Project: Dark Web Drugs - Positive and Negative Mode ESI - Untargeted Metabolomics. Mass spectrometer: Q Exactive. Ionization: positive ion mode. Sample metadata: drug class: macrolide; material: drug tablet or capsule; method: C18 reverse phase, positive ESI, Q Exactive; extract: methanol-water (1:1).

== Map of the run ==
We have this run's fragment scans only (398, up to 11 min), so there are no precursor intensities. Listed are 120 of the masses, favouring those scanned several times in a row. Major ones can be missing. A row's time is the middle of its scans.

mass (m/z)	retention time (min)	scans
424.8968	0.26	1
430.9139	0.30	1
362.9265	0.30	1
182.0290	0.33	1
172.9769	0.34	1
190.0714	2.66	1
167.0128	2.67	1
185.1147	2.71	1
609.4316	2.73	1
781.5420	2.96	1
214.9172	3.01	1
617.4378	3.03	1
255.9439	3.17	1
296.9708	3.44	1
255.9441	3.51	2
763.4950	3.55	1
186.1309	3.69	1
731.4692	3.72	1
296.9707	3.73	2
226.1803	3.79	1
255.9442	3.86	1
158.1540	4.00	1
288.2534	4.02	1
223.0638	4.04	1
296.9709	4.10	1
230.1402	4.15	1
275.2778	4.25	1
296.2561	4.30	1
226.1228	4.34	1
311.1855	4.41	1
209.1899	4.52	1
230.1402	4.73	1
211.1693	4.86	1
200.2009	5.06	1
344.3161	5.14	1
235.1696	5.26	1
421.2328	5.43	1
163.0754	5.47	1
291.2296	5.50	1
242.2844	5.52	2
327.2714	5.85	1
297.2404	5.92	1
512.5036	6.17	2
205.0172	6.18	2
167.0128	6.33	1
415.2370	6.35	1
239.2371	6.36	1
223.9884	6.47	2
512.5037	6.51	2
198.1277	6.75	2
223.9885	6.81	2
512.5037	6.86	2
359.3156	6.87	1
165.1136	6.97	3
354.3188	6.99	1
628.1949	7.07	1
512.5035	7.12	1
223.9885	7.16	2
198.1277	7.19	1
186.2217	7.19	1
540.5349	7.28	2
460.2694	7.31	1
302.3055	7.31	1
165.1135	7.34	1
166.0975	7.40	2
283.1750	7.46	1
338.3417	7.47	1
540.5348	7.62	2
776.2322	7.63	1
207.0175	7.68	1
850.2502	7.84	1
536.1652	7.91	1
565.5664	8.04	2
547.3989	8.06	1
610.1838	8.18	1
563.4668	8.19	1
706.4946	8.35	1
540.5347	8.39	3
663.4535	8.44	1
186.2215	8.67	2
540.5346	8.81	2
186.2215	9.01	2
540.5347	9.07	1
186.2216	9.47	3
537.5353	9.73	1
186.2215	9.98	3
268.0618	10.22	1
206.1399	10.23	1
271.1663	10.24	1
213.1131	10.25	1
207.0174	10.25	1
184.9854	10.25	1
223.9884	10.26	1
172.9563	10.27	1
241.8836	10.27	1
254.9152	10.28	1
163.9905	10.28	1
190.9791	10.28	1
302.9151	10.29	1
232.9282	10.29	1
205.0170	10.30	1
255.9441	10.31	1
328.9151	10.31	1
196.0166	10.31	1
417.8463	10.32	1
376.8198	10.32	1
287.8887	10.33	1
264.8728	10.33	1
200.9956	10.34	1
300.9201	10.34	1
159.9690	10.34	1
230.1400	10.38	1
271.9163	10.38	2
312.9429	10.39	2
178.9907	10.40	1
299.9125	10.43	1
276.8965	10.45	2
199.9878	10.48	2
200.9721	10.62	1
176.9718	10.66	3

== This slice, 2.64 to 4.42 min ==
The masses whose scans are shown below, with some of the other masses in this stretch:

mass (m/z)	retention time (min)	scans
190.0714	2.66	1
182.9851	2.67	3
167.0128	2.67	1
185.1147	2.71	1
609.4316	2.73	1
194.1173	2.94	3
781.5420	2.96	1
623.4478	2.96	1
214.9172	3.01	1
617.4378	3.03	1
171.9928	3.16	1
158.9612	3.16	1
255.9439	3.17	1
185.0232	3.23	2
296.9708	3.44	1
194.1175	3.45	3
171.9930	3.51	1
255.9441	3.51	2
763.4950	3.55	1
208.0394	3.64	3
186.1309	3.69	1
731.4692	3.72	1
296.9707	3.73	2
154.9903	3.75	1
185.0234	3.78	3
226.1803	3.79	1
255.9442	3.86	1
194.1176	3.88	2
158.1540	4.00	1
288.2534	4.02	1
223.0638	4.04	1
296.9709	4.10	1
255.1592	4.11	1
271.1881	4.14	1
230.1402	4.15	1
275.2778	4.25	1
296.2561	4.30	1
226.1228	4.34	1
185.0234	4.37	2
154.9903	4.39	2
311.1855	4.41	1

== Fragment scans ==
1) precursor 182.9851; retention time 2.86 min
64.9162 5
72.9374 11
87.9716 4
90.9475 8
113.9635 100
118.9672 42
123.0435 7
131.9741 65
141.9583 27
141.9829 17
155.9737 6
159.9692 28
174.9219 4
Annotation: Reads as inorganic or metal-containing ion.

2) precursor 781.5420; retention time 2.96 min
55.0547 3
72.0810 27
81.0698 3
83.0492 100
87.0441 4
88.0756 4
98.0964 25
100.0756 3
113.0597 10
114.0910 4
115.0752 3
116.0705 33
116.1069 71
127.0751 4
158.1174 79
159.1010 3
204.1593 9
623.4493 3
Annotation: No formula scored well. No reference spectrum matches.

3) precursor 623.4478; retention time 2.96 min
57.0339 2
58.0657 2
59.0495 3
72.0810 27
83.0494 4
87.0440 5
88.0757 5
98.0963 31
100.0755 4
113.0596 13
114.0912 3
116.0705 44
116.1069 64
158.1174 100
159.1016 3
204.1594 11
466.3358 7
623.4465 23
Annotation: Candidate ion formulas, none certain: C31H63N2O10+ 0.45. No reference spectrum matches.

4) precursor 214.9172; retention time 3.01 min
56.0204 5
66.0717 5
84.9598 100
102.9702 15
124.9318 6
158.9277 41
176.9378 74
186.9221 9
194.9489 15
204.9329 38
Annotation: Reads as inorganic or metal-containing ion.

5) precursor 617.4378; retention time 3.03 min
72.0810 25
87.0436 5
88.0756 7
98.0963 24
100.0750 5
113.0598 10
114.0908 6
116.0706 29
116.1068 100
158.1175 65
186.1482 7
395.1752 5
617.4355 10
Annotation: Ion C32H61N2O9+, likely [M+H]+ of C32H60N2O9; structure open.
Peak assignments:
72.0810 = C4H10N+
87.0436 = C4H7O2+
88.0756 = C4H10NO+
98.0963 = C6H12N+
100.0750 = C5H10NO+
113.0598 = C6H9O2+
114.0908 = C6H12NO+
116.0706 = C5H10NO2+
116.1068 = C6H14NO+
158.1175 = C8H16NO2+
186.1482 = C10H20NO2+
617.4355 = C32H61N2O9+ (precursor)
Structure candidates for C32H60N2O9 [M+H]+, most likely first:
CCON=C1C(C)CC(C)(OC)C(OC2OC(C)CC(N(C)C)C2O)C(C)CC(C)C(=O)OC(CC)C(C)(O)C(O)C1C: 0.14
none of these: 0.86

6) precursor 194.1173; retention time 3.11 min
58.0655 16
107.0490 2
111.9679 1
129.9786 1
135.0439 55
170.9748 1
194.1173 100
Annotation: Tentatively (4-carboxyphenyl)methyl-trimethylazanium, C[N+](C)(C)Cc1ccc(C(=O)O)cc1 (C11H16NO2, [M]+).
Peak assignments:
58.0655 = C3H8N+
135.0439 = C8H7O2+ (C3H9N lost)
194.1173 = C11H16NO2+ (precursor)
Structure candidates for C11H16NO2 [M]+, most likely first:
(4-carboxyphenyl)methyl-trimethylazanium, C[N+](C)(C)Cc1ccc(C(=O)O)cc1: 0.58
(3-carboxyphenyl)methyl-trimethylazanium, C[N+](C)(C)Cc1cccc(C(=O)O)c1: 0.06
none of these: 0.36

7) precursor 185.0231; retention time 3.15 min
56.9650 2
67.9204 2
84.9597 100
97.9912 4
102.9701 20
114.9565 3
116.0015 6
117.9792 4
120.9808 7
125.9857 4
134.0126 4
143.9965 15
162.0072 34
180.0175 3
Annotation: Probably not a sample metabolite as such: calcium adduct ion, CaC5H9N2O3+.

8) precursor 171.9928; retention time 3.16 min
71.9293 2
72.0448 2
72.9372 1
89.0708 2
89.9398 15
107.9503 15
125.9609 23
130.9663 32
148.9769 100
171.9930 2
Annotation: Reads as inorganic or metal-containing ion.

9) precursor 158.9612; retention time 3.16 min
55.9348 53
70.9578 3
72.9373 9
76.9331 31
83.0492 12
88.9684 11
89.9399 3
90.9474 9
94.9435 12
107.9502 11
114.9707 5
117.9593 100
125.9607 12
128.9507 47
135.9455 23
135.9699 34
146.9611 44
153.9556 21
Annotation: Reads as inorganic or metal-containing ion.

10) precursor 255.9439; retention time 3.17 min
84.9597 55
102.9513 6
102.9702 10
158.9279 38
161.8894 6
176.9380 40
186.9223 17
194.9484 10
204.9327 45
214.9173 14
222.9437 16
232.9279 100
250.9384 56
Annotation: Reads as inorganic or metal-containing ion.

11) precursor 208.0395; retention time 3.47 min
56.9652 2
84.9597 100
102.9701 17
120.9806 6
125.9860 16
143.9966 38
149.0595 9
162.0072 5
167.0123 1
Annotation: Probably not a sample metabolite as such: calcium adduct ion, CaC7H10N3O2+.

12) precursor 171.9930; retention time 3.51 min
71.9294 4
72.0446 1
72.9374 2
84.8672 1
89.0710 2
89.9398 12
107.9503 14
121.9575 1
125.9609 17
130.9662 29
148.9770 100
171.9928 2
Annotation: Reads as inorganic or metal-containing ion.

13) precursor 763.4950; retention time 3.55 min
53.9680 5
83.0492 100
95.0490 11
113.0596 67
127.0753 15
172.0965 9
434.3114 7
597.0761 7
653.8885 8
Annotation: Best ion formula, uncertain: C38H71N2O13+.
Peak assignments:
83.0492 = C5H7O+
95.0490 = C6H7O+
113.0596 = C6H9O2+
127.0753 = C7H11O2+
172.0965 = C8H14NO3+
434.3114 = C22H44NO7+

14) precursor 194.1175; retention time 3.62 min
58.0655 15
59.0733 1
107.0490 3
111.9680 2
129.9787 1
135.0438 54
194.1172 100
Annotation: Tentatively (4-carboxyphenyl)methyl-trimethylazanium, C[N+](C)(C)Cc1ccc(C(=O)O)cc1 (C11H16NO2, [M]+).
Peak assignments:
58.0655 = C3H8N+
107.0490 = C7H7O+ (C4H9NO lost)
135.0438 = C8H7O2+ (C3H9N lost)
194.1172 = C11H16NO2+ (precursor)
Structure candidates for C11H16NO2 [M]+, most likely first:
(4-carboxyphenyl)methyl-trimethylazanium, C[N+](C)(C)Cc1ccc(C(=O)O)cc1: 0.58
(3-carboxyphenyl)methyl-trimethylazanium, C[N+](C)(C)Cc1cccc(C(=O)O)c1: 0.06
none of these: 0.36

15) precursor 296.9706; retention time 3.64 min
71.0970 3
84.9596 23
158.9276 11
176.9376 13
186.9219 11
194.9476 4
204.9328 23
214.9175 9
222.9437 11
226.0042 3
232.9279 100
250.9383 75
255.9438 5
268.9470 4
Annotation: Reads as inorganic or metal-containing ion.

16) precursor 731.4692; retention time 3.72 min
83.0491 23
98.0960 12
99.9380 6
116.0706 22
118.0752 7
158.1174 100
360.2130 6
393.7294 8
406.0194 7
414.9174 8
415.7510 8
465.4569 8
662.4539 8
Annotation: Best ion formula, uncertain: C37H67N2O12+.
Peak assignments:
83.0491 = C5H7O+
98.0960 = C6H12N+
116.0706 = C5H10NO2+
158.1174 = C8H16NO2+

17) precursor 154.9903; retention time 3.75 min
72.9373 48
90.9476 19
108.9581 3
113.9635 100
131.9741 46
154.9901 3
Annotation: Reads as inorganic or metal-containing ion.

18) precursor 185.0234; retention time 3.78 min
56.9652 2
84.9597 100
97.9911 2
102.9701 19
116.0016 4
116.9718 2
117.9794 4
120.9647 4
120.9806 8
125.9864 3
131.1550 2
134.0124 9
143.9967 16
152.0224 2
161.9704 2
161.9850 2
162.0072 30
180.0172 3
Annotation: Probably not a sample metabolite as such: calcium adduct ion, CaC5H9N2O3+.

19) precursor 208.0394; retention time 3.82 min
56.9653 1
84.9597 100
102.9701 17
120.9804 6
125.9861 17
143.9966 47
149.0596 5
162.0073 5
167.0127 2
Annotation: Probably not a sample metabolite as such: calcium adduct ion, CaC7H10N3O2+.

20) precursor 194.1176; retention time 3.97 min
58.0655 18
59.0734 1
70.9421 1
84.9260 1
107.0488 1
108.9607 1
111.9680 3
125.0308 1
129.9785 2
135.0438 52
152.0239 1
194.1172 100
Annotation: Tentatively (4-carboxyphenyl)methyl-trimethylazanium, C[N+](C)(C)Cc1ccc(C(=O)O)cc1 (C11H16NO2, [M]+).
Peak assignments:
58.0655 = C3H8N+
135.0438 = C8H7O2+ (C3H9N lost)
194.1172 = C11H16NO2+ (precursor)
Structure candidates for C11H16NO2 [M]+, most likely first:
(4-carboxyphenyl)methyl-trimethylazanium, C[N+](C)(C)Cc1ccc(C(=O)O)cc1: 0.58
(3-carboxyphenyl)methyl-trimethylazanium, C[N+](C)(C)Cc1cccc(C(=O)O)c1: 0.06
none of these: 0.36

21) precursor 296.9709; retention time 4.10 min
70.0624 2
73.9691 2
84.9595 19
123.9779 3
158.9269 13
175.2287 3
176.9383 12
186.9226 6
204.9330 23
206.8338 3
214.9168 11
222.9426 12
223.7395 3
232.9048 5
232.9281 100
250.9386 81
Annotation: Reads as inorganic or metal-containing ion.

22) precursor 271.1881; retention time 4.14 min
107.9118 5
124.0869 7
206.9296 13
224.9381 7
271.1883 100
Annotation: Reads as inorganic or metal-containing ion. A better scan would help confirm this.

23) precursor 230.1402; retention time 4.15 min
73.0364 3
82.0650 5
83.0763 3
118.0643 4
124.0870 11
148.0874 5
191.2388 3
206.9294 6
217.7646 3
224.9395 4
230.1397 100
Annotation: Best ion formula, uncertain: C12H16N5+. The call may need more than this one scan.
Peak assignments:
82.0650 = C5H8N+
118.0643 = C8H8N+
124.0870 = C6H10N3+
148.0874 = C8H10N3+ (C4H6N2 lost)
230.1397 = C12H16N5+ (precursor)

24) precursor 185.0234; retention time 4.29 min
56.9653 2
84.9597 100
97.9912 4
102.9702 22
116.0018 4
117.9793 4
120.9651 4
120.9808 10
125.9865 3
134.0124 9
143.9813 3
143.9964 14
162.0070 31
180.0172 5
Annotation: Probably not a sample metabolite as such: calcium adduct ion, CaC5H9N2O3+.

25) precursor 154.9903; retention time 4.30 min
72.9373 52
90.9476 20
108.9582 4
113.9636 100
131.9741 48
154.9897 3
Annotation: Reads as inorganic or metal-containing ion.

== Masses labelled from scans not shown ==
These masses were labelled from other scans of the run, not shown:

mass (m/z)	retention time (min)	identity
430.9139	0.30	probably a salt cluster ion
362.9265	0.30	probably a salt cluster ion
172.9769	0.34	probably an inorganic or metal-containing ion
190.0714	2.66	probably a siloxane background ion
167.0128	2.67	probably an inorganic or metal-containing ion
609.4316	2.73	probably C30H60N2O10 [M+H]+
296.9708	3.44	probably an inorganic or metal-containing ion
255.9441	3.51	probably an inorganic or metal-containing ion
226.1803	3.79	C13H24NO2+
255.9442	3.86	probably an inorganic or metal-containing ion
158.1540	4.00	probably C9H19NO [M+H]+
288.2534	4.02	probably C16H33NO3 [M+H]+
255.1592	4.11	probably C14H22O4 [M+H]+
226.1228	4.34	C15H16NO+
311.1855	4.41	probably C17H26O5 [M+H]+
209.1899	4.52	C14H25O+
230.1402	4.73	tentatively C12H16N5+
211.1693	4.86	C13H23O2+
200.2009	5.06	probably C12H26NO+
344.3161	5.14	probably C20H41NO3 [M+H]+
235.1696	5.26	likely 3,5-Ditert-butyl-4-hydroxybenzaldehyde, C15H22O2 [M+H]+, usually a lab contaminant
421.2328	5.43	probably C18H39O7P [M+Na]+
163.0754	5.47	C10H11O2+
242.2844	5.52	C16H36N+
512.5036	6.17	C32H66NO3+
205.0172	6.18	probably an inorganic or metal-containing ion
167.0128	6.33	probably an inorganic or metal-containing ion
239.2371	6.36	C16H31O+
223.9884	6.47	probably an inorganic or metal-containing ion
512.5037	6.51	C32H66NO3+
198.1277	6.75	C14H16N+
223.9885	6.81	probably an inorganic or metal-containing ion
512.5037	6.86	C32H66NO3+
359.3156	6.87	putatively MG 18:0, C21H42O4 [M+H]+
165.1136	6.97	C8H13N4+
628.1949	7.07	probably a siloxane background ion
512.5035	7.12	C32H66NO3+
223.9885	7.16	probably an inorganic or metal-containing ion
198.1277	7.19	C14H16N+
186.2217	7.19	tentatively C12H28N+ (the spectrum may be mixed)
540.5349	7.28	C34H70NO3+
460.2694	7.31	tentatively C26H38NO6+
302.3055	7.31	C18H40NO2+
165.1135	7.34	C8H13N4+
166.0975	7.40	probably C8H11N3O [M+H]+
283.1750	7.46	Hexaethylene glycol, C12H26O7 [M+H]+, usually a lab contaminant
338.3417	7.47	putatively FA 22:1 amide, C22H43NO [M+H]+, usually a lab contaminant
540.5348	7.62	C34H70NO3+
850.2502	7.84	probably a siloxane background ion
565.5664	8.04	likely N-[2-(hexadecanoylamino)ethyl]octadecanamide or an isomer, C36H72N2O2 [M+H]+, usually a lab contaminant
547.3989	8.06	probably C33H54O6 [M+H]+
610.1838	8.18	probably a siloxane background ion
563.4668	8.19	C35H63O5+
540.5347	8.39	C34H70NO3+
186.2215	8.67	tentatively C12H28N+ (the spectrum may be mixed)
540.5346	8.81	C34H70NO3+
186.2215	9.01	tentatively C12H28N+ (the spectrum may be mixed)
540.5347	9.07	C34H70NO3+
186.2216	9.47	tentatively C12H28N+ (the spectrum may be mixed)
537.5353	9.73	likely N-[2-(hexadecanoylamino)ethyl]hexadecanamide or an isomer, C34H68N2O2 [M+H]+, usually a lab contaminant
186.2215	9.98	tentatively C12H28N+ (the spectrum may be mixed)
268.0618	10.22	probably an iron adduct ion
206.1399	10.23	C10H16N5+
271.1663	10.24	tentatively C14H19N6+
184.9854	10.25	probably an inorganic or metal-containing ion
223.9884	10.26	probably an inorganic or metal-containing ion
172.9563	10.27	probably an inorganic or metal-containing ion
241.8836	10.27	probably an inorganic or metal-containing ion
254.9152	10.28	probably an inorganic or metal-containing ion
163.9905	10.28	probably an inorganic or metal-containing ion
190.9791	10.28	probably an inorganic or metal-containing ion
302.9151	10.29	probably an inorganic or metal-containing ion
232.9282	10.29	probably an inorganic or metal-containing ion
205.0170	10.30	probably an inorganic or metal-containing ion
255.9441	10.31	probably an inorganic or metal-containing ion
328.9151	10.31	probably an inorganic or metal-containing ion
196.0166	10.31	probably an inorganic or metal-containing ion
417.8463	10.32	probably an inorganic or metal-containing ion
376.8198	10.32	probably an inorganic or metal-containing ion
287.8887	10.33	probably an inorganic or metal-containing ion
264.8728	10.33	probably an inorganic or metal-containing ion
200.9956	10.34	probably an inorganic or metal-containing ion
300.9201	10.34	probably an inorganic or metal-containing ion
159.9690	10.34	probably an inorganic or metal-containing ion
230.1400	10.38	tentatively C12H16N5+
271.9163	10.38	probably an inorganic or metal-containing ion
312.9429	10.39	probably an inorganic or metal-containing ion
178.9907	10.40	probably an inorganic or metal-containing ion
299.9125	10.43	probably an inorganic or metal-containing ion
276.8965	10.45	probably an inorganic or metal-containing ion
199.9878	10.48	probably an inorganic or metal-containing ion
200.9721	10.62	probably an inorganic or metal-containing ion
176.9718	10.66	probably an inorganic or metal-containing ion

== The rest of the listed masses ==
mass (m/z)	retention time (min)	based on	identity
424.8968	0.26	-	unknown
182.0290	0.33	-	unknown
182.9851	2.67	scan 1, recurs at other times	probably an inorganic or metal-containing ion (perhaps background, or a peak's tail)
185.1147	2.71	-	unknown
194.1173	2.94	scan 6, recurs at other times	tentatively (4-carboxyphenyl)methyl-trimethylazanium, C11H16NO2 [M]+, usually a lab contaminant (perhaps background, or a peak's tail)
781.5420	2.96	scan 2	unknown
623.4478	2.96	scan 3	unknown
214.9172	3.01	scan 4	probably an inorganic or metal-containing ion
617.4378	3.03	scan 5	probably C32H60N2O9 [M+H]+
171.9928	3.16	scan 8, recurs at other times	probably an inorganic or metal-containing ion (perhaps background, or a peak's tail)
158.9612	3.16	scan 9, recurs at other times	probably an inorganic or metal-containing ion (perhaps background, or a peak's tail)
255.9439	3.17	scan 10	probably an inorganic or metal-containing ion
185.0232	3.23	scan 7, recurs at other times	probably a calcium adduct ion (perhaps background, or a peak's tail)
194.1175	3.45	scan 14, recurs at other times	tentatively (4-carboxyphenyl)methyl-trimethylazanium, C11H16NO2 [M]+, usually a lab contaminant (perhaps background, or a peak's tail)
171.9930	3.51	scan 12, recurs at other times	probably an inorganic or metal-containing ion (perhaps background, or a peak's tail)
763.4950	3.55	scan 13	tentatively C38H71N2O13+
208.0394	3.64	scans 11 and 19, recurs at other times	probably a calcium adduct ion (perhaps background, or a peak's tail)
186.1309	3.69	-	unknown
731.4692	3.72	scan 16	tentatively C37H67N2O12+
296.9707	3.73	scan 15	probably an inorganic or metal-containing ion
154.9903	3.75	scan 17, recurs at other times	probably an inorganic or metal-containing ion (perhaps background, or a peak's tail)
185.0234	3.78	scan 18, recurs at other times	probably a calcium adduct ion (perhaps background, or a peak's tail)
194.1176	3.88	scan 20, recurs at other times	tentatively (4-carboxyphenyl)methyl-trimethylazanium, C11H16NO2 [M]+, usually a lab contaminant (perhaps background, or a peak's tail)
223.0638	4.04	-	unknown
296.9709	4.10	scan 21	probably an inorganic or metal-containing ion
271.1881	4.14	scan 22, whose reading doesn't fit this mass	unknown
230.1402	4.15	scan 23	tentatively C12H16N5+
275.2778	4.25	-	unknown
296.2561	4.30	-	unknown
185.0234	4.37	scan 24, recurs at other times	probably a calcium adduct ion (perhaps background, or a peak's tail)
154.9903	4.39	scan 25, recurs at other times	probably an inorganic or metal-containing ion (perhaps background, or a peak's tail)
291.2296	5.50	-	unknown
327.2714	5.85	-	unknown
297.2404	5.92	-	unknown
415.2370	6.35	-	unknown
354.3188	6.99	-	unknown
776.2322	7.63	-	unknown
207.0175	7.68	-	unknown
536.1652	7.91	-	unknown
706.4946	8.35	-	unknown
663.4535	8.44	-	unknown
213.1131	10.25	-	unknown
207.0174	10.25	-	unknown